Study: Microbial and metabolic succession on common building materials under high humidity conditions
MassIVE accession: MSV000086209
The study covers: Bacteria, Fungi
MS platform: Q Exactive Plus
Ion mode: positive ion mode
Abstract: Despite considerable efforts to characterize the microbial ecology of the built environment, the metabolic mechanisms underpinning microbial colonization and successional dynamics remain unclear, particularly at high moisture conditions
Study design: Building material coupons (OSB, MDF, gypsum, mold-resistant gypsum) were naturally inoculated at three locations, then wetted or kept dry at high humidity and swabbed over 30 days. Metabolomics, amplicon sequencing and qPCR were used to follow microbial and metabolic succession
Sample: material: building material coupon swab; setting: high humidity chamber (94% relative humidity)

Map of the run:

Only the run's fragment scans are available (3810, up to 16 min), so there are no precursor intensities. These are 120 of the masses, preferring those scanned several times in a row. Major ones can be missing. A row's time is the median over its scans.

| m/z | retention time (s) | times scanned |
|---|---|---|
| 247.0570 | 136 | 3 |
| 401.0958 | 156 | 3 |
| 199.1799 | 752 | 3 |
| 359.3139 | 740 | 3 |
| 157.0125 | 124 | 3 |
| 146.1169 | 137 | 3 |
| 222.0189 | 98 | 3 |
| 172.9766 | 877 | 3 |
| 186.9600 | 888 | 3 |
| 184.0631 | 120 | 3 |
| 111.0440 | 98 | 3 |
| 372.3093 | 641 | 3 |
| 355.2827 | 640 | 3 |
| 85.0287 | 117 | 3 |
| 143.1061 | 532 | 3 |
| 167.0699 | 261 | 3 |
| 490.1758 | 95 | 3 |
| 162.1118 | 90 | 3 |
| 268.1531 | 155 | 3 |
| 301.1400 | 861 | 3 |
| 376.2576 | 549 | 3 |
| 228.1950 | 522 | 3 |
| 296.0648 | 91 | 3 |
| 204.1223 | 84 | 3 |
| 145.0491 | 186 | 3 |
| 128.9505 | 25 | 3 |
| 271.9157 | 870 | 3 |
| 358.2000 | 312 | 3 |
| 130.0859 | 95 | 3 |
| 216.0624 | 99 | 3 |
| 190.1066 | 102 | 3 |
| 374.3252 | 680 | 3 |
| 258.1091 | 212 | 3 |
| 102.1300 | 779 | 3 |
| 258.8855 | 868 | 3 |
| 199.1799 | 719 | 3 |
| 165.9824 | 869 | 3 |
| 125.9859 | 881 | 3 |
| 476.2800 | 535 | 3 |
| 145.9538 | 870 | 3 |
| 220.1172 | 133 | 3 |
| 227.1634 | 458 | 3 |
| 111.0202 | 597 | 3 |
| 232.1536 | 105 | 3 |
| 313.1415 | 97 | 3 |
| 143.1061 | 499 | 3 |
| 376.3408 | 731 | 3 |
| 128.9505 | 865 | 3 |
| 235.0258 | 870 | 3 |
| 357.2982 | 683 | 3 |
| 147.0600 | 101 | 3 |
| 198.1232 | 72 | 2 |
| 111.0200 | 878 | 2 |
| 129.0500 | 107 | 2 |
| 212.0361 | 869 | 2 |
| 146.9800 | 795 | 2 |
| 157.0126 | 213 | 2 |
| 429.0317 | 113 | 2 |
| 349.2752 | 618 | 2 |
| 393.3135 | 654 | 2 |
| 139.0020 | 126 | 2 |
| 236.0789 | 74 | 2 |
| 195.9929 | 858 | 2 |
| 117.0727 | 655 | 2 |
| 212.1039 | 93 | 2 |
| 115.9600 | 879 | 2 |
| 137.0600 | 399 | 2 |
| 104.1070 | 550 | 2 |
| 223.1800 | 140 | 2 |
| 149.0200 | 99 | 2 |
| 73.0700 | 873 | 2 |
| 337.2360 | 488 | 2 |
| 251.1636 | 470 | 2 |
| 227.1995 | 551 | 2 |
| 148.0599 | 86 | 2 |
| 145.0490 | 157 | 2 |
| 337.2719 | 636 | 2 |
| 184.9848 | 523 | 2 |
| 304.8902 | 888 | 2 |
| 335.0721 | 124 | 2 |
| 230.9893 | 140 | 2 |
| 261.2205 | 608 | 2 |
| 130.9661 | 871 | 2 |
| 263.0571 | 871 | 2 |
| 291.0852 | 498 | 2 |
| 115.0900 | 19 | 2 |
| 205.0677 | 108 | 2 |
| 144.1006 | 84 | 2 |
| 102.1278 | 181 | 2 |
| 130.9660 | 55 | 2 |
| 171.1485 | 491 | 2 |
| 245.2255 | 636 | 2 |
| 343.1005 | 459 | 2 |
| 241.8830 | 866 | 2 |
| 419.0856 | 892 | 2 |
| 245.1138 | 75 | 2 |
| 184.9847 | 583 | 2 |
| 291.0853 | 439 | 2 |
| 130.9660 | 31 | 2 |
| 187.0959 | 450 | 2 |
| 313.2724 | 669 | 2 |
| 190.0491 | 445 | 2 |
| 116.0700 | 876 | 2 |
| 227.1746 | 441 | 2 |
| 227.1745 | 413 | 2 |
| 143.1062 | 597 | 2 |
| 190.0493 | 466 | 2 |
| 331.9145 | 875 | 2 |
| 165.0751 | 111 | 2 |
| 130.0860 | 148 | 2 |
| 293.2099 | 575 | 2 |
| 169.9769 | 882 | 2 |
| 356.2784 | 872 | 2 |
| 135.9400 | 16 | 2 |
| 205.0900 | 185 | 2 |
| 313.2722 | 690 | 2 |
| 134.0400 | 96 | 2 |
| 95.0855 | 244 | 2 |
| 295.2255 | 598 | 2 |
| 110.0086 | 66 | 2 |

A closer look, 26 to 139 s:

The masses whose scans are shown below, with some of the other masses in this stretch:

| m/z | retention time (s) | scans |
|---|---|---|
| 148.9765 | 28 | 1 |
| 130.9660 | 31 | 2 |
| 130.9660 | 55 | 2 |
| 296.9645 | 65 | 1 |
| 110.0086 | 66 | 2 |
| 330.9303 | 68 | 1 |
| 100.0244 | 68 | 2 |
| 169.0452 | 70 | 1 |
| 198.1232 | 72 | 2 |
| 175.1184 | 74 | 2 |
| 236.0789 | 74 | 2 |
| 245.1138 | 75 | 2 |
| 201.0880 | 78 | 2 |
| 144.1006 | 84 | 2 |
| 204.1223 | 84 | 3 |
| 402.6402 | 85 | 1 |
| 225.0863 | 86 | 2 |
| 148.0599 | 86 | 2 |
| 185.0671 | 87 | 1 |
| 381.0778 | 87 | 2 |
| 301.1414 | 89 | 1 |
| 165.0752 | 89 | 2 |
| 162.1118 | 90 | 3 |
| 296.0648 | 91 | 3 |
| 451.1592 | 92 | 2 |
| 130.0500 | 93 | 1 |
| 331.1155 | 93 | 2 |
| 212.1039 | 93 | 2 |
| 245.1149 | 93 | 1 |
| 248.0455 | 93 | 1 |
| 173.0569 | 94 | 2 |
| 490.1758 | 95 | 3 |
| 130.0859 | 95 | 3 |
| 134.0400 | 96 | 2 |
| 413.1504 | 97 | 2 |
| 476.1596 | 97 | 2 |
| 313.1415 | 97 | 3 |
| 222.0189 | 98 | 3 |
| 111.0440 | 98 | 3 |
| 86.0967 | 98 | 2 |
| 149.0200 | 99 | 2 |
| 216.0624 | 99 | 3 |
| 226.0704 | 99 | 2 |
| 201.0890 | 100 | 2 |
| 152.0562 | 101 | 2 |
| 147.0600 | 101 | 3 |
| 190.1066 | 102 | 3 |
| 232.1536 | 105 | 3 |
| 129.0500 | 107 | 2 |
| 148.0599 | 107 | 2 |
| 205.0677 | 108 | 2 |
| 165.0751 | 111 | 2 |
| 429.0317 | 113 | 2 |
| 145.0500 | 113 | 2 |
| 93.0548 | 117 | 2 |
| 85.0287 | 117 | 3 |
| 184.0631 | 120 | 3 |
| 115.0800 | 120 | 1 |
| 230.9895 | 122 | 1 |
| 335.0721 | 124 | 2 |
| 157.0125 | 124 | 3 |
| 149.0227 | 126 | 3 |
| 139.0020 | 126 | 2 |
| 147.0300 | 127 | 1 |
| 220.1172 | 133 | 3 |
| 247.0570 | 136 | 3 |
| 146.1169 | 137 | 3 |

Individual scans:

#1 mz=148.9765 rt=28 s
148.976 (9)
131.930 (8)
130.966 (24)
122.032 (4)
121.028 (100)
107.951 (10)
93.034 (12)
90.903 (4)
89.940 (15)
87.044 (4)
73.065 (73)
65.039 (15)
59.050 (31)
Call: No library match. No formula scored well. Losses from the precursor: H2O to 130.966.

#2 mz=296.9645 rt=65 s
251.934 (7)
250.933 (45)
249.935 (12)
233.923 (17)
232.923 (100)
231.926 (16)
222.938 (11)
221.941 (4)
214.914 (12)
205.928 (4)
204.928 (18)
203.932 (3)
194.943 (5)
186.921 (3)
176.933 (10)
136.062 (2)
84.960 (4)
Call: Reads as inorganic or metal-containing ion. Estimated probability 0.80.

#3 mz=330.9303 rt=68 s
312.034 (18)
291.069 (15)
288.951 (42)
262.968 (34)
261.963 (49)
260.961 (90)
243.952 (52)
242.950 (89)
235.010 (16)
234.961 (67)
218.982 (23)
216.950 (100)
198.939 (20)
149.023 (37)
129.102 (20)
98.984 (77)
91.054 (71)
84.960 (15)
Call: Reads as inorganic or metal-containing ion. Estimated probability 0.80.

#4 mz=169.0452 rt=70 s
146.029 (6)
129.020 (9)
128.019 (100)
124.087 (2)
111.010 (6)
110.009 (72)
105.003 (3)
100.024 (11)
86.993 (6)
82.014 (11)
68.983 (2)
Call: Probably not a sample metabolite as such: magnesium adduct ion, MgC5H9N2O3+. Estimated probability 0.93.

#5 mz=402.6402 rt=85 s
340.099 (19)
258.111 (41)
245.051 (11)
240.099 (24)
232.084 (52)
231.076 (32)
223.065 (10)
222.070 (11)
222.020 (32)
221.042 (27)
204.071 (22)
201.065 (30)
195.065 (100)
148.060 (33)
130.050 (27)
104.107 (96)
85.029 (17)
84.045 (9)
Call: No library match. No formula scored well. Small ions: 130.050 C5H8NO3+, 104.107 C5H14NO+, 85.029 C4H5O2+, 84.045 C4H6NO+. Possible markers: 104.107 (choline).

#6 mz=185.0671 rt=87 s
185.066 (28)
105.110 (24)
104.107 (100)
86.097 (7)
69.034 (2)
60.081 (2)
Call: [M+H]+ of C5H13NO4S, probably choline sulfate, C[N+](C)(C)CCOS(=O)(=O)[O-]. Estimated probability 0.72. Class: Organic sulfuric acids and derivatives. The selected precursor is its M+1 isotope peak.

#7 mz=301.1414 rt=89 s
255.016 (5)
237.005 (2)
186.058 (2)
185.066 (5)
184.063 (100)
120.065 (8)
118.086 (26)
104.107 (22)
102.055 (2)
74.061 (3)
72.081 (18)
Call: Ion formula probably C16H22NaO4+. This scan alone may not settle the call. Some main peaks are unassigned, so the spectrum may be mixed.

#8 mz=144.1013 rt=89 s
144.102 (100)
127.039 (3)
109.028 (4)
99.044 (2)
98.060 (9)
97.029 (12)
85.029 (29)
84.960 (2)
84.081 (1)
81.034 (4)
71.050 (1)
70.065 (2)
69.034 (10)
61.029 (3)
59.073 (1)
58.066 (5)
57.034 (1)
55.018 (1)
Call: Ion formula probably C7H14NO2+. Estimated probability 0.73.
Fragment ions:
- 144.102 = C7H14NO2+ (precursor)
- 99.044 = C5H7O2+
- 98.060 = C5H8NO+
- 85.029 = C4H5O2+
- 84.081 = C5H10N+
- 81.034 = C5H5O+
- 71.050 = C4H7O+
- 70.065 = C4H8N+
- 69.034 = C4H5O+
- 61.029 = C2H5O2+
- 58.066 = C3H8N+
- 57.034 = C3H5O+
- 55.018 = C3H3O+

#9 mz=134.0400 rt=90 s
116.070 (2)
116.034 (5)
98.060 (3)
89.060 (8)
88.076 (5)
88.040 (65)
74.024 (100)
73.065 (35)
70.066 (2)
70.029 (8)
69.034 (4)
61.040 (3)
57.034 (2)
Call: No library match. No formula scored well. Small ions: 89.060 C4H9O2+, 73.065 C4H9O+, 70.029 C3H4NO+.

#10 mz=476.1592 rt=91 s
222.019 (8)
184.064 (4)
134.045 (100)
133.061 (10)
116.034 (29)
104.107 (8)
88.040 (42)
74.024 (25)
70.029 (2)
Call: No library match. Candidate ion formulas, none certain: C29H22N3O4+ 0.29. Small ions: 116.034 C4H6NO3+, 104.107 C5H14NO+, 88.040 C3H6NO2+, 74.024 C2H4NO2+.

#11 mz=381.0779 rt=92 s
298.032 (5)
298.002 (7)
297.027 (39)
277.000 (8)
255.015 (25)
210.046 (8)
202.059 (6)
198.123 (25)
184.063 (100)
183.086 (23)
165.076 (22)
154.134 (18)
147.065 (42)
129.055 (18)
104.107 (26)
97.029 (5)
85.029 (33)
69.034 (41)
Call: Ion formula probably C12H22KO11+. Another ion of the same compound would help confirm this.

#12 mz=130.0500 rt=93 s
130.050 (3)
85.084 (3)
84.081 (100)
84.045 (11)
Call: Likely formula C5H7NO3 ([M+H]+, ion C5H8NO3+). Some main peaks are unassigned, so the spectrum may be mixed.

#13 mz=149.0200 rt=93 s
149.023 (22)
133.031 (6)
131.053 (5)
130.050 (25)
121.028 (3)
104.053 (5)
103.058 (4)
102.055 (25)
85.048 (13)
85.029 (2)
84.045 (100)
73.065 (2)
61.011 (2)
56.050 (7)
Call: Ion formula probably C6H6NaO3+. Another ion of the same compound would help confirm this. Some main peaks are unassigned, so the spectrum may be mixed.

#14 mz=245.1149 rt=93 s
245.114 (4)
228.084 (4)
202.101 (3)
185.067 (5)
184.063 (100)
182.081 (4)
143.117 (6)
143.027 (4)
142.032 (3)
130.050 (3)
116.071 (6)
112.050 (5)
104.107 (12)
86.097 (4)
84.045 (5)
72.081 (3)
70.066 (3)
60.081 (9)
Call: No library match. Candidate ion formulas, none certain: C9H18N4O2P+ 0.11. Small ions: 116.071 C5H10NO2+, 104.107 C5H14NO+.

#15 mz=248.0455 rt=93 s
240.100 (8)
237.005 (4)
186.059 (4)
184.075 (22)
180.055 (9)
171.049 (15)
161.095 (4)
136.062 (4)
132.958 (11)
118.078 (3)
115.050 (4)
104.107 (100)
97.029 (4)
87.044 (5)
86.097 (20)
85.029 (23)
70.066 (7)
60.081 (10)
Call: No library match. No formula scored well. Small ions: 85.029 C4H5O2+, 70.066 C4H8N+, 60.081 C3H10N+. Possible markers: 85.029 (the acylcarnitine marker).

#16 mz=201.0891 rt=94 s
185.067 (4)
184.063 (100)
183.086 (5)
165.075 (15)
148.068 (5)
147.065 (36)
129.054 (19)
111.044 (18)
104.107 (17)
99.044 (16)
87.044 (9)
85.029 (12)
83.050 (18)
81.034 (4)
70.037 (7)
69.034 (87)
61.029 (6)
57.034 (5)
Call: Ion formula probably C8H13N2O4+. Estimated probability 0.79.
Fragment ions:
- 147.065 = C6H11O4+
- 129.054 = C6H9O3+
- 111.044 = C6H7O2+
- 99.044 = C5H7O2+
- 87.044 = C4H7O2+
- 85.029 = C4H5O2+
- 83.050 = C5H7O+
- 81.034 = C5H5O+
- 69.034 = C4H5O+
- 61.029 = C2H5O2+
- 57.034 = C3H5O+

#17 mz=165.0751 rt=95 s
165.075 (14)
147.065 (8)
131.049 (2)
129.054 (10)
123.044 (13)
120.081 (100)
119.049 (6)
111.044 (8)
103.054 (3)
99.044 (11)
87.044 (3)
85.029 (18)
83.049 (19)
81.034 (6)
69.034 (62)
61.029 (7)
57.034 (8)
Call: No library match. No formula scored well. Small ions: 99.044 C5H7O2+, 61.029 C2H5O2+.

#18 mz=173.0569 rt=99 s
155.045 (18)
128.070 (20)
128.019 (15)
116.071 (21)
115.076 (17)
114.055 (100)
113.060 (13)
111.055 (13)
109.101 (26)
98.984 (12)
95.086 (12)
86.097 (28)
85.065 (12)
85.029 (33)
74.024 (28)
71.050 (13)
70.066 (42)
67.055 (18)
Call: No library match. No formula scored well. Small ions: 155.045 C6H7N2O3+, 114.055 C5H8NO2+, 111.055 C5H7N2O+, 85.065 C5H9O+, 85.029 C4H5O2+, 74.024 C2H4NO2+, 71.050 C4H7O+, 70.066 C4H8N+, 67.055 C5H7+. Possible markers: 70.066 (proline immonium).

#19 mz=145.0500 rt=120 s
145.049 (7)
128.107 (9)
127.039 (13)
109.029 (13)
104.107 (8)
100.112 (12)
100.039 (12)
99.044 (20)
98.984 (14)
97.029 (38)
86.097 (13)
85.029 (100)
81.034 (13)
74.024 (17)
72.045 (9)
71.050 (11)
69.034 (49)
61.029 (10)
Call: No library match. No formula scored well. Losses from the precursor: H2O to 127.039, CH2O2 to 99.044, C2H4O2 to 85.029, CH2O2 + H2O to 81.034. Small ions: 127.039 C6H7O3+, 100.039 C4H6NO2+, 99.044 C5H7O2+, 97.029 C5H5O2+, 85.029 C4H5O2+, 81.034 C5H5O+, 74.024 C2H4NO2+, 72.045 C3H6NO+, 71.050 C4H7O+, 69.034 C4H5O+, 61.029 C2H5O2+.

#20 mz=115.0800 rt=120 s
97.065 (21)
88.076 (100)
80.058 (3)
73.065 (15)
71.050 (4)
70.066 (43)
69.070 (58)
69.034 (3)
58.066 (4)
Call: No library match. No formula scored well.

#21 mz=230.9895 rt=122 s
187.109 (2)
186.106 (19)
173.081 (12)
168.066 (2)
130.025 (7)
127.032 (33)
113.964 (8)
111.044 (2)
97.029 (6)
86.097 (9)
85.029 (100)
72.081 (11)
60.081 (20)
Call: Likely formula C6H8O7 ([M+K]+, ion C6H8KO7+). Another ion of the same compound would help confirm this. Estimated probability 0.74.
Fragment ions:
- 97.029 = C5H5O2+
- 85.029 = C4H5O2+

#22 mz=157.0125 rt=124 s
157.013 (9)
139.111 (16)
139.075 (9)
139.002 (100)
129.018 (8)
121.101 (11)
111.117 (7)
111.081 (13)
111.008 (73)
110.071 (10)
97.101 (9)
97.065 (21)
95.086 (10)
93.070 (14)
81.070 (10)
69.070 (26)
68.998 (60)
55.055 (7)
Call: Likely formula C6H4O5 ([M+H]+, ion C6H5O5+). Estimated probability 0.80.
Chance of each structure for C6H4O5 [M+H]+:
- 2-hydroxy-6-oxopyran-4-carboxylic acid, O=C(O)c1cc(O)oc(=O)c1, p=4%
- 2,5-Furandicarboxylic acid, O=C(O)c1ccc(C(=O)O)o1, p=4%
- 4-hydroxy-6-oxopyran-3-carboxylic acid, O=C(O)c1coc(=O)cc1O, p=4%
- 4-hydroxy-6-oxopyran-2-carboxylic acid, O=C(O)c1cc(O)cc(=O)o1, p=4%
- not listed, p=84%
Fragment ions:
- 157.013 = C6H5O5+ (precursor)
- 129.018 = C5H5O4+
- 111.008 = C5H3O3+
- 68.998 = C3HO2+

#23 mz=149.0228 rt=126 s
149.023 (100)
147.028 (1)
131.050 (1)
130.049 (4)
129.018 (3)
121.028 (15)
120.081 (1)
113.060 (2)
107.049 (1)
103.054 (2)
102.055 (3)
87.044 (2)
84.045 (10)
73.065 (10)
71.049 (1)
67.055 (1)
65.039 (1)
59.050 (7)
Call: Ion formula probably C8H5O3+.

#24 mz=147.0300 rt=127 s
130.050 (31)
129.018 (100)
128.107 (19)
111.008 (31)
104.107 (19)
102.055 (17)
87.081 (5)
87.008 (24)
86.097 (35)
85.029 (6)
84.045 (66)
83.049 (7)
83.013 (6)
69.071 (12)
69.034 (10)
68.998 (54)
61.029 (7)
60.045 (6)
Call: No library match. No formula scored well. Small ions: 87.008 C3H3O3+, 85.029 C4H5O2+, 84.045 C4H6NO+, 83.013 C4H3O2+, 61.029 C2H5O2+. Possible markers: 84.045 (glutamate or glutamine fragment).

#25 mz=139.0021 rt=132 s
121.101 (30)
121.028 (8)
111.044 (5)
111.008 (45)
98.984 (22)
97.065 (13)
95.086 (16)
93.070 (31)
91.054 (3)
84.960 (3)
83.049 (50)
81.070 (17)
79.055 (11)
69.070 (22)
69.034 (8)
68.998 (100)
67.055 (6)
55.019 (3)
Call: Elutes with scan 22, and the two masses fit one molecule, C6H4O5, as [M+H]+ there and [M+H-H2O]+ here. So this ion is probably C6H3O4+.

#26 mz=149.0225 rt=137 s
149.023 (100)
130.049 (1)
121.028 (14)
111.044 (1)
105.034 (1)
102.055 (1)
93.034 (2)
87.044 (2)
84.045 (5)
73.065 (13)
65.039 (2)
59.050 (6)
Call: The ion is C8H5O3+.

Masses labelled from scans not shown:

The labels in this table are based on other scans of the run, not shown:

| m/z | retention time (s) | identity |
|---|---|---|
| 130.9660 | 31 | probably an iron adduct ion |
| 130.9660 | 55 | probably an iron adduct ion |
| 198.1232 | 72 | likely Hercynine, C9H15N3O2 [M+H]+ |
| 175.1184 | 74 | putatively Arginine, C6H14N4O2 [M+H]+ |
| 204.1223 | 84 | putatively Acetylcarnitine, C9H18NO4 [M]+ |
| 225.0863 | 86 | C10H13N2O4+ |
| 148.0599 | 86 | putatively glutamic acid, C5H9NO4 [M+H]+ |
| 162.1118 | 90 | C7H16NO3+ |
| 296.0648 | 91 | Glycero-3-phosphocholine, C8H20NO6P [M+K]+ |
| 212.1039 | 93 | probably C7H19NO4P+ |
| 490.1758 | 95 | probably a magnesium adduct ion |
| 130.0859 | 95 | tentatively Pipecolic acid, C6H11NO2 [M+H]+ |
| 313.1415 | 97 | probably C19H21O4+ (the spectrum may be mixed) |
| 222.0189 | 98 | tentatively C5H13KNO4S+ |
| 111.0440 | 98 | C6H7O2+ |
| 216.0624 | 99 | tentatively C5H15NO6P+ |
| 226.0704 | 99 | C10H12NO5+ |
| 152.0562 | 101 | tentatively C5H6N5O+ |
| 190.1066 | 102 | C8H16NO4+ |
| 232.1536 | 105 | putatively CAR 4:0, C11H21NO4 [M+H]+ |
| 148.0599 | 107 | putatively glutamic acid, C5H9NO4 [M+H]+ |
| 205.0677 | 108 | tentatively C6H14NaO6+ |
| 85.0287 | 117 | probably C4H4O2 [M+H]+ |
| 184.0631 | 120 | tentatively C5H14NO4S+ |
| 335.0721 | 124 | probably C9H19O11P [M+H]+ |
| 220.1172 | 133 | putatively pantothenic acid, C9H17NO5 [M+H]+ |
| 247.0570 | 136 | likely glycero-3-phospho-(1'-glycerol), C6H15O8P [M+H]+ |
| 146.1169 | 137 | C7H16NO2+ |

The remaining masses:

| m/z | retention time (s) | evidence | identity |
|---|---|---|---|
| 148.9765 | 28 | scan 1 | unknown |
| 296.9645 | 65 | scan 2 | probably an inorganic or metal-containing ion |
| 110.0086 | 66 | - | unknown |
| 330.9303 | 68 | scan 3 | probably an inorganic or metal-containing ion |
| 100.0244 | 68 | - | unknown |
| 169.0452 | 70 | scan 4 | probably a magnesium adduct ion |
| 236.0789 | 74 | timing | probably [M+K]+ of the molecule that gives 198.1232 (likely Hercynine) |
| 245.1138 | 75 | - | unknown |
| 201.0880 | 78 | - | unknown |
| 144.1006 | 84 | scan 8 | tentatively C7H14NO2+ |
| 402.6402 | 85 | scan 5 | unknown |
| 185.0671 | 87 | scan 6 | perhaps an isotope peak of C5H14NO4S+ |
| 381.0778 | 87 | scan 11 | tentatively C12H22KO11+ |
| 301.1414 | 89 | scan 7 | tentatively C16H22NaO4+ (the spectrum may be mixed) |
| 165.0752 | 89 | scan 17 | unknown |
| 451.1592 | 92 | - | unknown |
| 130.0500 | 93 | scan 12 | probably C5H7NO3 [M+H]+ (the spectrum may be mixed) |
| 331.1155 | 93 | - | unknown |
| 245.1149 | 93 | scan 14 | unknown |
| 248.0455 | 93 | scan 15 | unknown |
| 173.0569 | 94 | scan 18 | unknown |
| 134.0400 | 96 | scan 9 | unknown |
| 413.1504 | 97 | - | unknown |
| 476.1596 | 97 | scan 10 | unknown |
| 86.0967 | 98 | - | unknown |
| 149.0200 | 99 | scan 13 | tentatively C6H6NaO3+ (the spectrum may be mixed) |
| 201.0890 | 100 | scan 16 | tentatively C8H13N2O4+ |
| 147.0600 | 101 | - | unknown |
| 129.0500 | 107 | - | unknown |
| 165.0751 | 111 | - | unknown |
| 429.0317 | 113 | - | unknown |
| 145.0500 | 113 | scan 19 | unknown |
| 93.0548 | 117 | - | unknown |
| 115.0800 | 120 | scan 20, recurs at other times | unknown (perhaps background, or a peak's tail) |
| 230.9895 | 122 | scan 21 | probably C6H8O7 [M+K]+ |
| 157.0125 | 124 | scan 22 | probably C6H4O5 [M+H]+ |
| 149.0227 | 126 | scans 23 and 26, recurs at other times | tentatively C8H5O3+ (perhaps background, or a peak's tail) |
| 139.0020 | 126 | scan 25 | probably C6H3O4+ (the spectrum may be mixed) |
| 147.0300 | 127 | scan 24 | unknown |

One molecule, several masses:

- At 72 s, 2 masses probably come from one molecule, likely Hercynine (C9H15N3O2): 198.1232 [M+H]+ and 236.0789 [M+K]+.